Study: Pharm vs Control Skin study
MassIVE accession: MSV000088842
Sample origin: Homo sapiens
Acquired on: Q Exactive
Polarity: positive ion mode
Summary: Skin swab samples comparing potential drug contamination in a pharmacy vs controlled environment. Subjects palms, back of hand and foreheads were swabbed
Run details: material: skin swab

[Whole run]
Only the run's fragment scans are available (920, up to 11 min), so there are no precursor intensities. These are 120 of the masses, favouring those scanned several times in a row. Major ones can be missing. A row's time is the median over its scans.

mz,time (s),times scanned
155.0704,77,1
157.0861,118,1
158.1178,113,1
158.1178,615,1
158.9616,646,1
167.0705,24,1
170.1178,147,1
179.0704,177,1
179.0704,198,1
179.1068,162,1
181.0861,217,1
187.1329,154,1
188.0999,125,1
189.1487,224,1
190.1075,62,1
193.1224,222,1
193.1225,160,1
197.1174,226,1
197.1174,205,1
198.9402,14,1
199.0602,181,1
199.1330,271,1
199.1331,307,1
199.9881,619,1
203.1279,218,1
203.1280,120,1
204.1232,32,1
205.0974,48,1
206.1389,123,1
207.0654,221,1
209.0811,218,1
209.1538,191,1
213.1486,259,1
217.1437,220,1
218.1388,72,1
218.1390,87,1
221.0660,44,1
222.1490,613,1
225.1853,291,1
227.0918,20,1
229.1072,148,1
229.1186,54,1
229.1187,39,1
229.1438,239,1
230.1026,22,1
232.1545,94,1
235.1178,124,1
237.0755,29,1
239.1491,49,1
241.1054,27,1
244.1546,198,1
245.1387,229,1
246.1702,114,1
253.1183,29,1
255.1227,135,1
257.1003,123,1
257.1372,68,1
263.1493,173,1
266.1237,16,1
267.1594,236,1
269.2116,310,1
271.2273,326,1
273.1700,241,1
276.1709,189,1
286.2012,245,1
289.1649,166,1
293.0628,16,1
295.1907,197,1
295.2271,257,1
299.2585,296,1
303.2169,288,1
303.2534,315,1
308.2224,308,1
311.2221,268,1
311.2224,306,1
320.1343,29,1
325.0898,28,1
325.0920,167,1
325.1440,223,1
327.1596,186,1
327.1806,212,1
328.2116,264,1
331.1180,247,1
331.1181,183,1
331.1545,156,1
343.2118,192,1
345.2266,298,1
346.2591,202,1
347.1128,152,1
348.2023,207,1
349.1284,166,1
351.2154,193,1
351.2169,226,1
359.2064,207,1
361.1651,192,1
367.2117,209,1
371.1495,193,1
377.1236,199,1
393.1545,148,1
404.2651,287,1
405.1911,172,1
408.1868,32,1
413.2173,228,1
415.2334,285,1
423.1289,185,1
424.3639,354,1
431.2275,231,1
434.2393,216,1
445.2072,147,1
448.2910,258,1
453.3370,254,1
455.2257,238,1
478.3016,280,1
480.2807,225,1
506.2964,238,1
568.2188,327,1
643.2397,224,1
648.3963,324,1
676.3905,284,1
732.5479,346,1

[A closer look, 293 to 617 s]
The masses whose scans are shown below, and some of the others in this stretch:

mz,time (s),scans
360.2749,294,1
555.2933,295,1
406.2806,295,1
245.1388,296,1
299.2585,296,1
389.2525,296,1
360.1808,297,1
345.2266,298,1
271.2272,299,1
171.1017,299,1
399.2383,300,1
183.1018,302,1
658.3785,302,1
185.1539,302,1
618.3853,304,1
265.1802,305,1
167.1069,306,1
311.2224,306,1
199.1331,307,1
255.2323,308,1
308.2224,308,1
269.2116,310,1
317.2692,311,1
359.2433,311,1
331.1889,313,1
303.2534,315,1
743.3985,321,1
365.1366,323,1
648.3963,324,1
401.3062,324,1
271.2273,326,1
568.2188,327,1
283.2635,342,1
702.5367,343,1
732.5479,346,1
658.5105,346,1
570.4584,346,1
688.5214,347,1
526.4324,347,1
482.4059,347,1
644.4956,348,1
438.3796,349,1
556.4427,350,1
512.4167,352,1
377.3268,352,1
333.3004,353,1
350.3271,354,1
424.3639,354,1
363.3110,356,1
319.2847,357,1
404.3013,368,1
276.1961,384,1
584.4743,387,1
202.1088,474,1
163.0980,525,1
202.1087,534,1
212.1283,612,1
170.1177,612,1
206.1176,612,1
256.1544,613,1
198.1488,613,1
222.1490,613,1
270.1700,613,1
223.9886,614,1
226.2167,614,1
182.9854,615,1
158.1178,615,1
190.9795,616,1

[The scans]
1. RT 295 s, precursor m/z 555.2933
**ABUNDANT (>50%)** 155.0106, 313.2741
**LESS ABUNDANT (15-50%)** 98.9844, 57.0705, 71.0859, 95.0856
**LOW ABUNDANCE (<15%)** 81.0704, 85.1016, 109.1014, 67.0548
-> Probably LPI 16:0, C25H49O12P, as [M+H-H2O]+.
Peak assignments:
- m/z 57.0705 C4H9+
- m/z 67.0548 C5H7+
- m/z 71.0859 C5H11+
- m/z 81.0704 C6H9+
- m/z 85.1016 C6H13+
- m/z 95.0856 C7H11+
- m/z 98.9844 H4O4P+
- m/z 109.1014 C8H13+
- m/z 155.0106 C3H8O5P+
- m/z 313.2741 C19H37O3+

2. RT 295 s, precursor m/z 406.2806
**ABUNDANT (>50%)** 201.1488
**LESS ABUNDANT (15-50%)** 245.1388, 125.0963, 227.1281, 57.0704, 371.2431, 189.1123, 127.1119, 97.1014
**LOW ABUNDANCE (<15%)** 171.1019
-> Ion formula probably C20H40NO7+.
Peak assignments:
- m/z 57.0704 C4H9+
- m/z 97.1014 C7H13+
- m/z 127.1119 C8H15O+
- m/z 171.1019 C9H15O3+
- m/z 189.1123 C9H17O4+
- m/z 201.1488 C11H21O3+
- m/z 245.1388 C12H21O5+
- m/z 371.2431 C20H35O6+

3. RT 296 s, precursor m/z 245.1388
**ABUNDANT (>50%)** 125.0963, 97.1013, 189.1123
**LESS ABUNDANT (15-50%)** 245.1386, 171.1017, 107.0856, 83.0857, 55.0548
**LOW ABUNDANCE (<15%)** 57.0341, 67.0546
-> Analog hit: Diethyl 2-methyl-3-oxosuccinate | CCOC(=O)C(=O)C(C)C(=O)OCC | [M+H]+ | delta +42.0470 | +C3H6. So [M+H]+ of C12H20O5. The formula is firmer than the structure.
Peak assignments:
- m/z 55.0548 C4H7+
- m/z 57.0341 C3H5O+
- m/z 67.0546 C5H7+
- m/z 83.0857 C6H11+
- m/z 97.1013 C7H13+
- m/z 107.0856 C8H11+
- m/z 171.1017 C9H15O3+
- m/z 189.1123 C9H17O4+
- m/z 245.1386 C12H21O5+ (precursor)

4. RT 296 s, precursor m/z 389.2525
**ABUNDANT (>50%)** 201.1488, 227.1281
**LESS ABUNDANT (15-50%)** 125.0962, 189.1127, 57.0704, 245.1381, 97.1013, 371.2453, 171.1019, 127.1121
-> Ion formula probably C20H37O7+.
Peak assignments:
- m/z 57.0704 C4H9+
- m/z 97.1013 C7H13+
- m/z 127.1121 C8H15O+
- m/z 171.1019 C9H15O3+
- m/z 189.1127 C9H17O4+
- m/z 201.1488 C11H21O3+
- m/z 227.1281 C12H19O4+
- m/z 245.1381 C12H21O5+

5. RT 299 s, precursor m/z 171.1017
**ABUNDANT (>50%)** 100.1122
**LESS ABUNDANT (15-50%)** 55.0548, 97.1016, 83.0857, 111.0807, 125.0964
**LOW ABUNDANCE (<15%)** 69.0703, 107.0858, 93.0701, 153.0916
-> Ion C9H15O3+, likely [M+H]+ of C9H14O3; structure open.
Peak assignments:
- m/z 55.0548 C4H7+
- m/z 69.0703 C5H9+
- m/z 83.0857 C6H11+
- m/z 93.0701 C7H9+
- m/z 97.1016 C7H13+
- m/z 107.0858 C8H11+
- m/z 111.0807 C7H11O+
- m/z 153.0916 C9H13O2+

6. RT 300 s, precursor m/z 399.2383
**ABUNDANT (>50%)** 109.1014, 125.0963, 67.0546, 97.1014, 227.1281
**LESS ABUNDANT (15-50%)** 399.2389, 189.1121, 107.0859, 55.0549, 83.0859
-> Ion C21H35O7+, likely [M+H]+ of C21H34O7; structure open.
Peak assignments:
- m/z 55.0549 C4H7+
- m/z 67.0546 C5H7+
- m/z 83.0859 C6H11+
- m/z 97.1014 C7H13+
- m/z 107.0859 C8H11+
- m/z 109.1014 C8H13+
- m/z 189.1121 C9H17O4+
- m/z 227.1281 C12H19O4+
- m/z 399.2389 C21H35O7+ (precursor)

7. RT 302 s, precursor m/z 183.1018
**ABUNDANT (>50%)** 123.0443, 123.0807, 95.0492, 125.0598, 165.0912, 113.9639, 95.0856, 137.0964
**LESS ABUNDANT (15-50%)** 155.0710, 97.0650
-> The ion is C10H15O3+.
Peak assignments:
- m/z 95.0492 C6H7O+
- m/z 95.0856 C7H11+
- m/z 97.0650 C6H9O+
- m/z 123.0443 C7H7O2+
- m/z 125.0598 C7H9O2+
- m/z 137.0964 C9H13O+
- m/z 155.0710 C8H11O3+
- m/z 165.0912 C10H13O2+

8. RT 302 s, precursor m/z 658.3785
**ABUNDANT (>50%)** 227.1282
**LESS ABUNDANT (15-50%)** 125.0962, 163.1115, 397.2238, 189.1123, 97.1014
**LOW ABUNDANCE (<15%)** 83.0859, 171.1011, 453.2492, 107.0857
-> Ion C33H56NO12+, likely [M+NH4]+ of C33H52O12; structure open.
Peak assignments:
- m/z 83.0859 C6H11+
- m/z 97.1014 C7H13+
- m/z 107.0857 C8H11+
- m/z 163.1115 C11H15O+
- m/z 171.1011 C9H15O3+
- m/z 189.1123 C9H17O4+
- m/z 227.1282 C12H19O4+
- m/z 397.2238 C21H33O7+
- m/z 453.2492 C24H37O8+

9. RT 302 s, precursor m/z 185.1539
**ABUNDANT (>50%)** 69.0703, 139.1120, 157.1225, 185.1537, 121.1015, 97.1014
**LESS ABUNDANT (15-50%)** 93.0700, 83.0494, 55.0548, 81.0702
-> The ion is C11H21O2+.
Peak assignments:
- m/z 55.0548 C4H7+
- m/z 69.0703 C5H9+
- m/z 81.0702 C6H9+
- m/z 83.0494 C5H7O+
- m/z 93.0700 C7H9+
- m/z 97.1014 C7H13+
- m/z 121.1015 C9H13+
- m/z 139.1120 C9H15O+
- m/z 157.1225 C9H17O2+
- m/z 185.1537 C11H21O2+ (precursor)

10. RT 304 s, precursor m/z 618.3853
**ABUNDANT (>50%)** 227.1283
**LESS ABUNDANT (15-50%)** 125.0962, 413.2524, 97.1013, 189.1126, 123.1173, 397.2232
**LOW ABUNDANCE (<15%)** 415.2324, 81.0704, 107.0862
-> Ion formula probably C31H56NO11+.
Peak assignments:
- m/z 81.0704 C6H9+
- m/z 97.1013 C7H13+
- m/z 107.0862 C8H11+
- m/z 123.1173 C9H15+
- m/z 189.1126 C9H17O4+
- m/z 227.1283 C12H19O4+
- m/z 397.2232 C21H33O7+
- m/z 415.2324 C21H35O8+

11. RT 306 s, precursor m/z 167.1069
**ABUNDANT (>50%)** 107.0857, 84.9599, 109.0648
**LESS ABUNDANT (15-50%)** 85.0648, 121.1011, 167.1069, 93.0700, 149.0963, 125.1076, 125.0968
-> The ion is C10H15O2+.
Peak assignments:
- m/z 85.0648 C5H9O+
- m/z 93.0700 C7H9+
- m/z 107.0857 C8H11+
- m/z 109.0648 C7H9O+
- m/z 121.1011 C9H13+
- m/z 149.0963 C10H13O+
- m/z 167.1069 C10H15O2+ (precursor)

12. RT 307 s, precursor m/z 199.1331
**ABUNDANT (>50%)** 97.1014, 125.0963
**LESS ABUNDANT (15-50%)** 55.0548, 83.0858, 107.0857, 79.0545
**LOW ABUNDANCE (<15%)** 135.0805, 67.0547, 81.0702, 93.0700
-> The ion is C11H19O3+.
Structure candidates for C11H20O4 [M+H-H2O]+, most likely first:
- 0.28 azelaic acid monoethyl ester, CCOC(=O)CCCCCCCC(=O)O
- 0.72 other
Peak assignments:
- m/z 55.0548 C4H7+
- m/z 67.0547 C5H7+
- m/z 79.0545 C6H7+
- m/z 81.0702 C6H9+
- m/z 83.0858 C6H11+
- m/z 93.0700 C7H9+
- m/z 97.1014 C7H13+
- m/z 107.0857 C8H11+

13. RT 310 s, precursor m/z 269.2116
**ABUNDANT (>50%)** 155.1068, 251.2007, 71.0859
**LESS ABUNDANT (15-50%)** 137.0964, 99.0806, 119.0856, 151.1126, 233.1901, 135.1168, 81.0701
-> The ion is C16H29O3+.
Peak assignments:
- m/z 71.0859 C5H11+
- m/z 81.0701 C6H9+
- m/z 99.0806 C6H11O+
- m/z 119.0856 C9H11+
- m/z 135.1168 C10H15+
- m/z 137.0964 C9H13O+
- m/z 151.1126 C10H15O+
- m/z 155.1068 C9H15O2+
- m/z 233.1901 C16H25O+
- m/z 251.2007 C16H27O2+

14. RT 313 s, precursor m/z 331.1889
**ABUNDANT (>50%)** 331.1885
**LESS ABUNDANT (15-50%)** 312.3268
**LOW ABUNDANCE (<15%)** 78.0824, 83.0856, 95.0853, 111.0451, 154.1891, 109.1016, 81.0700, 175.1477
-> The ion is C18H28NaO4+. Another ion of the same compound would help confirm this.

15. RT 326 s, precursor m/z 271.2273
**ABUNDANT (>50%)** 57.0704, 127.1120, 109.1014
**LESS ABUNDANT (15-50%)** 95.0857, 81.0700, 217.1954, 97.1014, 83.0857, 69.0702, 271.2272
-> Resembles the [M+H-H2O]+ spectrum of 9,10-Dihydroxystearic acid (CCCCCCCCC(O)C(O)CCCCCCCC(=O)O, m/z 299.2581); the precursor differs by -C2H4. That gives C16H31O3+. The scaffold is a hypothesis.
Peak assignments:
- m/z 57.0704 C4H9+
- m/z 69.0702 C5H9+
- m/z 81.0700 C6H9+
- m/z 83.0857 C6H11+
- m/z 95.0857 C7H11+
- m/z 97.1014 C7H13+
- m/z 109.1014 C8H13+
- m/z 127.1120 C8H15O+
- m/z 217.1954 C16H25+
- m/z 271.2272 C16H31O3+ (precursor)

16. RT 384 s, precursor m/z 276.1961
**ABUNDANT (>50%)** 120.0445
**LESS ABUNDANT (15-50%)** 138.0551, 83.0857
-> The ion is C17H26NO2+. Class: Prenol lipids.
Peak assignments:
- m/z 83.0857 C6H11+
- m/z 120.0445 C7H6NO+
- m/z 138.0551 C7H8NO2+

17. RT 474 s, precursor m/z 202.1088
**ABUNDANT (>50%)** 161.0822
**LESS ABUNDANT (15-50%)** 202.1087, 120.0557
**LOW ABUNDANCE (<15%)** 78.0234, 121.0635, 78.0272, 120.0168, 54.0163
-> The ion is C10H12N5+.
Peak assignments:
- m/z 120.0557 C6H6N3+
- m/z 161.0822 C8H9N4+
- m/z 202.1087 C10H12N5+ (precursor)

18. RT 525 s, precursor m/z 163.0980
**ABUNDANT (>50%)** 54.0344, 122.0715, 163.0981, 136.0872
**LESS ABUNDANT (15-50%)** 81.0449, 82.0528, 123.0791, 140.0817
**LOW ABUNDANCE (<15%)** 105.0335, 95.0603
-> The ion is C8H11N4+.
Peak assignments:
- m/z 54.0344 C3H4N+
- m/z 81.0449 C4H5N2+
- m/z 95.0603 C5H7N2+
- m/z 122.0715 C6H8N3+
- m/z 136.0872 C7H10N3+
- m/z 163.0981 C8H11N4+ (precursor)

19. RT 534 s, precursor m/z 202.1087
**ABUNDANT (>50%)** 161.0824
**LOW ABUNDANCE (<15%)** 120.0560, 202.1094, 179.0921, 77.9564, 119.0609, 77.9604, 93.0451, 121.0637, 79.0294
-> The ion is C10H12N5+.
Peak assignments:
- m/z 79.0294 C4H3N2+
- m/z 93.0451 C5H5N2+
- m/z 119.0609 C7H7N2+
- m/z 120.0560 C6H6N3+
- m/z 161.0824 C8H9N4+
- m/z 202.1094 C10H12N5+ (precursor)

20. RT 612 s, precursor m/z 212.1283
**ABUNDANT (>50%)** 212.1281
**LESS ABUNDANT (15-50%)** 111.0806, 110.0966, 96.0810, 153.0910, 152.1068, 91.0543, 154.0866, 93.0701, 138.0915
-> The ion is C11H18NO3+.
Peak assignments:
- m/z 91.0543 C7H7+
- m/z 93.0701 C7H9+
- m/z 96.0810 C6H10N+
- m/z 110.0966 C7H12N+
- m/z 111.0806 C7H11O+
- m/z 138.0915 C8H12NO+
- m/z 152.1068 C9H14NO+
- m/z 153.0910 C9H13O2+
- m/z 154.0866 C8H12NO2+
- m/z 212.1281 C11H18NO3+ (precursor)

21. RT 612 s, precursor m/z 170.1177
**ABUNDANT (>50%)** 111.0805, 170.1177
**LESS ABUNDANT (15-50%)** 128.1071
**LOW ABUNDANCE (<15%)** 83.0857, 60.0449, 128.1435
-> The ion is C9H16NO2+.
Peak assignments:
- m/z 60.0449 C2H6NO+
- m/z 83.0857 C6H11+
- m/z 111.0805 C7H11O+
- m/z 128.1071 C7H14NO+
- m/z 170.1177 C9H16NO2+ (precursor)

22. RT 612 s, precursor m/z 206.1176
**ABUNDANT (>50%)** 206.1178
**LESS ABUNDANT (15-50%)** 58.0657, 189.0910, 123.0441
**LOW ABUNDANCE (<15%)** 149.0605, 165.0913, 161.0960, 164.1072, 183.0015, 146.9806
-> The ion is C12H16NO2+.
Peak assignments:
- m/z 58.0657 C3H8N+
- m/z 123.0441 C7H7O2+
- m/z 149.0605 C9H9O2+
- m/z 161.0960 C11H13O+
- m/z 164.1072 C10H14NO+
- m/z 165.0913 C10H13O2+
- m/z 189.0910 C12H13O2+
- m/z 206.1178 C12H16NO2+ (precursor)

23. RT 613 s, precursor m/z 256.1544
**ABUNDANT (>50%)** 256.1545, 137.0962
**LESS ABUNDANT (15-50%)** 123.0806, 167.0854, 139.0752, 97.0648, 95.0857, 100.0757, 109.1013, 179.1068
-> Ion formula probably C13H22NO4+.
Peak assignments:
- m/z 95.0857 C7H11+
- m/z 97.0648 C6H9O+
- m/z 100.0757 C5H10NO+
- m/z 109.1013 C8H13+
- m/z 137.0962 C9H13O+
- m/z 139.0752 C8H11O2+
- m/z 167.0854 C13H11+
- m/z 179.1068 C11H15O2+
- m/z 256.1545 C13H22NO4+ (precursor)

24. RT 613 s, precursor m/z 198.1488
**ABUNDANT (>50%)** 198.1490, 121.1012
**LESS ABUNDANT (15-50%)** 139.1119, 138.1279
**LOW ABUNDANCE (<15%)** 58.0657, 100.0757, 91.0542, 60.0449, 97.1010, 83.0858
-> The ion is C11H20NO2+.
Structure candidates for C11H19NO2 [M+H]+, most likely first:
- 0.16 1-acetyl-2,2,6,6-tetramethylpiperidin-4-one, CC(=O)N1C(C)(C)CC(=O)CC1(C)C
- 0.04 N-[2-(4-oxocyclohexyl)propan-2-yl]acetamide, CC(=O)NC(C)(C)C1CCC(=O)CC1
- 0.80 other
Peak assignments:
- m/z 58.0657 C3H8N+
- m/z 60.0449 C2H6NO+
- m/z 83.0858 C6H11+
- m/z 91.0542 C7H7+
- m/z 97.1010 C7H13+
- m/z 100.0757 C5H10NO+
- m/z 121.1012 C9H13+
- m/z 138.1279 C9H16N+
- m/z 139.1119 C9H15O+
- m/z 198.1490 C11H20NO2+ (precursor)

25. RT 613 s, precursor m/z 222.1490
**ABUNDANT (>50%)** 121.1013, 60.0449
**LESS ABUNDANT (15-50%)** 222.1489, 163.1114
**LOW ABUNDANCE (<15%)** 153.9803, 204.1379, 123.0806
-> The ion is C13H20NO2+.
Peak assignments:
- m/z 60.0449 C2H6NO+
- m/z 121.1013 C9H13+
- m/z 163.1114 C11H15O+
- m/z 204.1379 C13H18NO+
- m/z 222.1489 C13H20NO2+ (precursor)

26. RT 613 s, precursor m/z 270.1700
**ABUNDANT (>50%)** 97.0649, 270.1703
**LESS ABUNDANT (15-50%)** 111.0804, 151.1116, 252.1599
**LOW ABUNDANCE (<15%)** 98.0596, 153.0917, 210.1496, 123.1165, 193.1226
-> The ion is C14H24NO4+.
Peak assignments:
- m/z 97.0649 C6H9O+
- m/z 98.0596 C5H8NO+
- m/z 111.0804 C7H11O+
- m/z 123.1165 C9H15+
- m/z 151.1116 C10H15O+
- m/z 153.0917 C9H13O2+
- m/z 193.1226 C12H17O2+
- m/z 210.1496 C12H20NO2+
- m/z 252.1599 C14H22NO3+
- m/z 270.1703 C14H24NO4+ (precursor)

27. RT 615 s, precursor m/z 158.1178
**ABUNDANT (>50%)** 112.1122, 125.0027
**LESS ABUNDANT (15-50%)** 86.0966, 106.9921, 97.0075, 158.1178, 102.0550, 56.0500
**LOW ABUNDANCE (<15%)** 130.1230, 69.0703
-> The ion is C8H16NO2+.
Peak assignments:
- m/z 56.0500 C3H6N+
- m/z 69.0703 C5H9+
- m/z 86.0966 C5H12N+
- m/z 102.0550 C4H8NO2+
- m/z 112.1122 C7H14N+
- m/z 130.1230 C7H16NO+
- m/z 158.1178 C8H16NO2+ (precursor)

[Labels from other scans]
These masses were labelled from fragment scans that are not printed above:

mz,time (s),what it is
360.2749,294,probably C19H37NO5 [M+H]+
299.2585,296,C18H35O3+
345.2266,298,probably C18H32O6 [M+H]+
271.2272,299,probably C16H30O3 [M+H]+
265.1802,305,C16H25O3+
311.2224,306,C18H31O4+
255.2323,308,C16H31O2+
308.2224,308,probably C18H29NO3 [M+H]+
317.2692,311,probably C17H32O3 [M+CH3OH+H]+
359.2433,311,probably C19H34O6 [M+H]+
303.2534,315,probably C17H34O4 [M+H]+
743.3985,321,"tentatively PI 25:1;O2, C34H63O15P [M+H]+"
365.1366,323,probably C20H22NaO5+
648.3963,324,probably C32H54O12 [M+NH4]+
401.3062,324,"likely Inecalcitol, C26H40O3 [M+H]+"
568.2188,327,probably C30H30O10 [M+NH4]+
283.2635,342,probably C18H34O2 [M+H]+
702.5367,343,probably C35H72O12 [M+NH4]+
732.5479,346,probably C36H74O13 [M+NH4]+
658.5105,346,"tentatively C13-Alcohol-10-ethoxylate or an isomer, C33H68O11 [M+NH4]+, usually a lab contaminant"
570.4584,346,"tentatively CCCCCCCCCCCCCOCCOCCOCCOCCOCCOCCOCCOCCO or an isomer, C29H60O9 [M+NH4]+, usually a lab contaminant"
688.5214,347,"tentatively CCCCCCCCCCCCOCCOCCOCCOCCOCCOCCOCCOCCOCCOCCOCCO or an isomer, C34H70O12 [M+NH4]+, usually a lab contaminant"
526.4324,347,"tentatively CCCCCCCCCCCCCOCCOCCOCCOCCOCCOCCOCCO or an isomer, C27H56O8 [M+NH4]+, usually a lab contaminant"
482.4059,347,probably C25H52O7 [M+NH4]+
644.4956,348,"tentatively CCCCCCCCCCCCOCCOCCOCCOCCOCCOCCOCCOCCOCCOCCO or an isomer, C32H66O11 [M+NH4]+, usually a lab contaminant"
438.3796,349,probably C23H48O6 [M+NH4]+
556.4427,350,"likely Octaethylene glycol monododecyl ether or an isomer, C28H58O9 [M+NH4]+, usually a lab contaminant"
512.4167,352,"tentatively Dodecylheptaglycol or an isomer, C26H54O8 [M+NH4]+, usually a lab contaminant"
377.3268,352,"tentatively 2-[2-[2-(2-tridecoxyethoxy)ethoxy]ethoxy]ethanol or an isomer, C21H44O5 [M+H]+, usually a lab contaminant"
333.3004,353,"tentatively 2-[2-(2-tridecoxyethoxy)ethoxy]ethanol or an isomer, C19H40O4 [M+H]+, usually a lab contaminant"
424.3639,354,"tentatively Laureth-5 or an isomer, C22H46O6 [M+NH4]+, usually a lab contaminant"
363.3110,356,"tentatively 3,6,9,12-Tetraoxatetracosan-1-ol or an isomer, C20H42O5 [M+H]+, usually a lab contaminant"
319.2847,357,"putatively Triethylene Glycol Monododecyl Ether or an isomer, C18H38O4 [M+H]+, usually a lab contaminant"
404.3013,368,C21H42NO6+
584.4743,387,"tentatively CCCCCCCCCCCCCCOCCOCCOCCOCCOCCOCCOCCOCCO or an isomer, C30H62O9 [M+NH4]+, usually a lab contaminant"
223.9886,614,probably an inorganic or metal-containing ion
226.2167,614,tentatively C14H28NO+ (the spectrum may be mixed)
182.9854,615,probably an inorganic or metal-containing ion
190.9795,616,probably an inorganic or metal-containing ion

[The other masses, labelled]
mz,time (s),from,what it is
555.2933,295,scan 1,"likely LPI 16:0, C25H49O12P [M+H-H2O]+"
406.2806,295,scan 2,tentatively C20H40NO7+
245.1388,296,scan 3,probably C12H20O5 [M+H]+
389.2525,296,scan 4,tentatively C20H37O7+
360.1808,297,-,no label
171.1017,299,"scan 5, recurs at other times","probably C9H14O3 [M+H]+ (perhaps background, or a peak's tail)"
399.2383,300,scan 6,probably C21H34O7 [M+H]+
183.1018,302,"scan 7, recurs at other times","C10H15O3+ (perhaps background, or a peak's tail)"
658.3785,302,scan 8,probably C33H52O12 [M+NH4]+
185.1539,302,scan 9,C11H21O2+
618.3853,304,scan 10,tentatively C31H56NO11+
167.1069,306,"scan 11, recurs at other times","C10H15O2+ (perhaps background, or a peak's tail)"
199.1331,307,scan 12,C11H19O3+
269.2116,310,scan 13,C16H29O3+
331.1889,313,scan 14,probably C18H28NaO4+
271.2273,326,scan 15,C16H31O3+
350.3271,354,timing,"probably [M+NH4]+ of the molecule that gives 333.3004 (tentatively 2-[2-(2-tridecoxyethoxy)ethoxy]ethanol or an isomer), usually a lab contaminant"
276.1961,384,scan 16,C17H26NO2+
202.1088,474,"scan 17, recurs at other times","C10H12N5+ (perhaps background, or a peak's tail)"
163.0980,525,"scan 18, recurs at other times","C8H11N4+ (perhaps background, or a peak's tail)"
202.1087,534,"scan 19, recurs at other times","C10H12N5+ (perhaps background, or a peak's tail)"
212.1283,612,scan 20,C11H18NO3+
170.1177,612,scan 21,C9H16NO2+
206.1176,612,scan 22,C12H16NO2+
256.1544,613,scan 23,tentatively C13H22NO4+
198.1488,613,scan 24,C11H20NO2+
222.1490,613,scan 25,C13H20NO2+
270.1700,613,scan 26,C14H24NO4+
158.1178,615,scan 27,C8H16NO2+

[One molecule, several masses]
- At 353 s, 2 masses probably come from one molecule, tentatively 2-[2-(2-tridecoxyethoxy)ethoxy]ethanol or an isomer (C19H40O4), usually a lab contaminant: 333.3004 [M+H]+ and 350.3271 [M+NH4]+.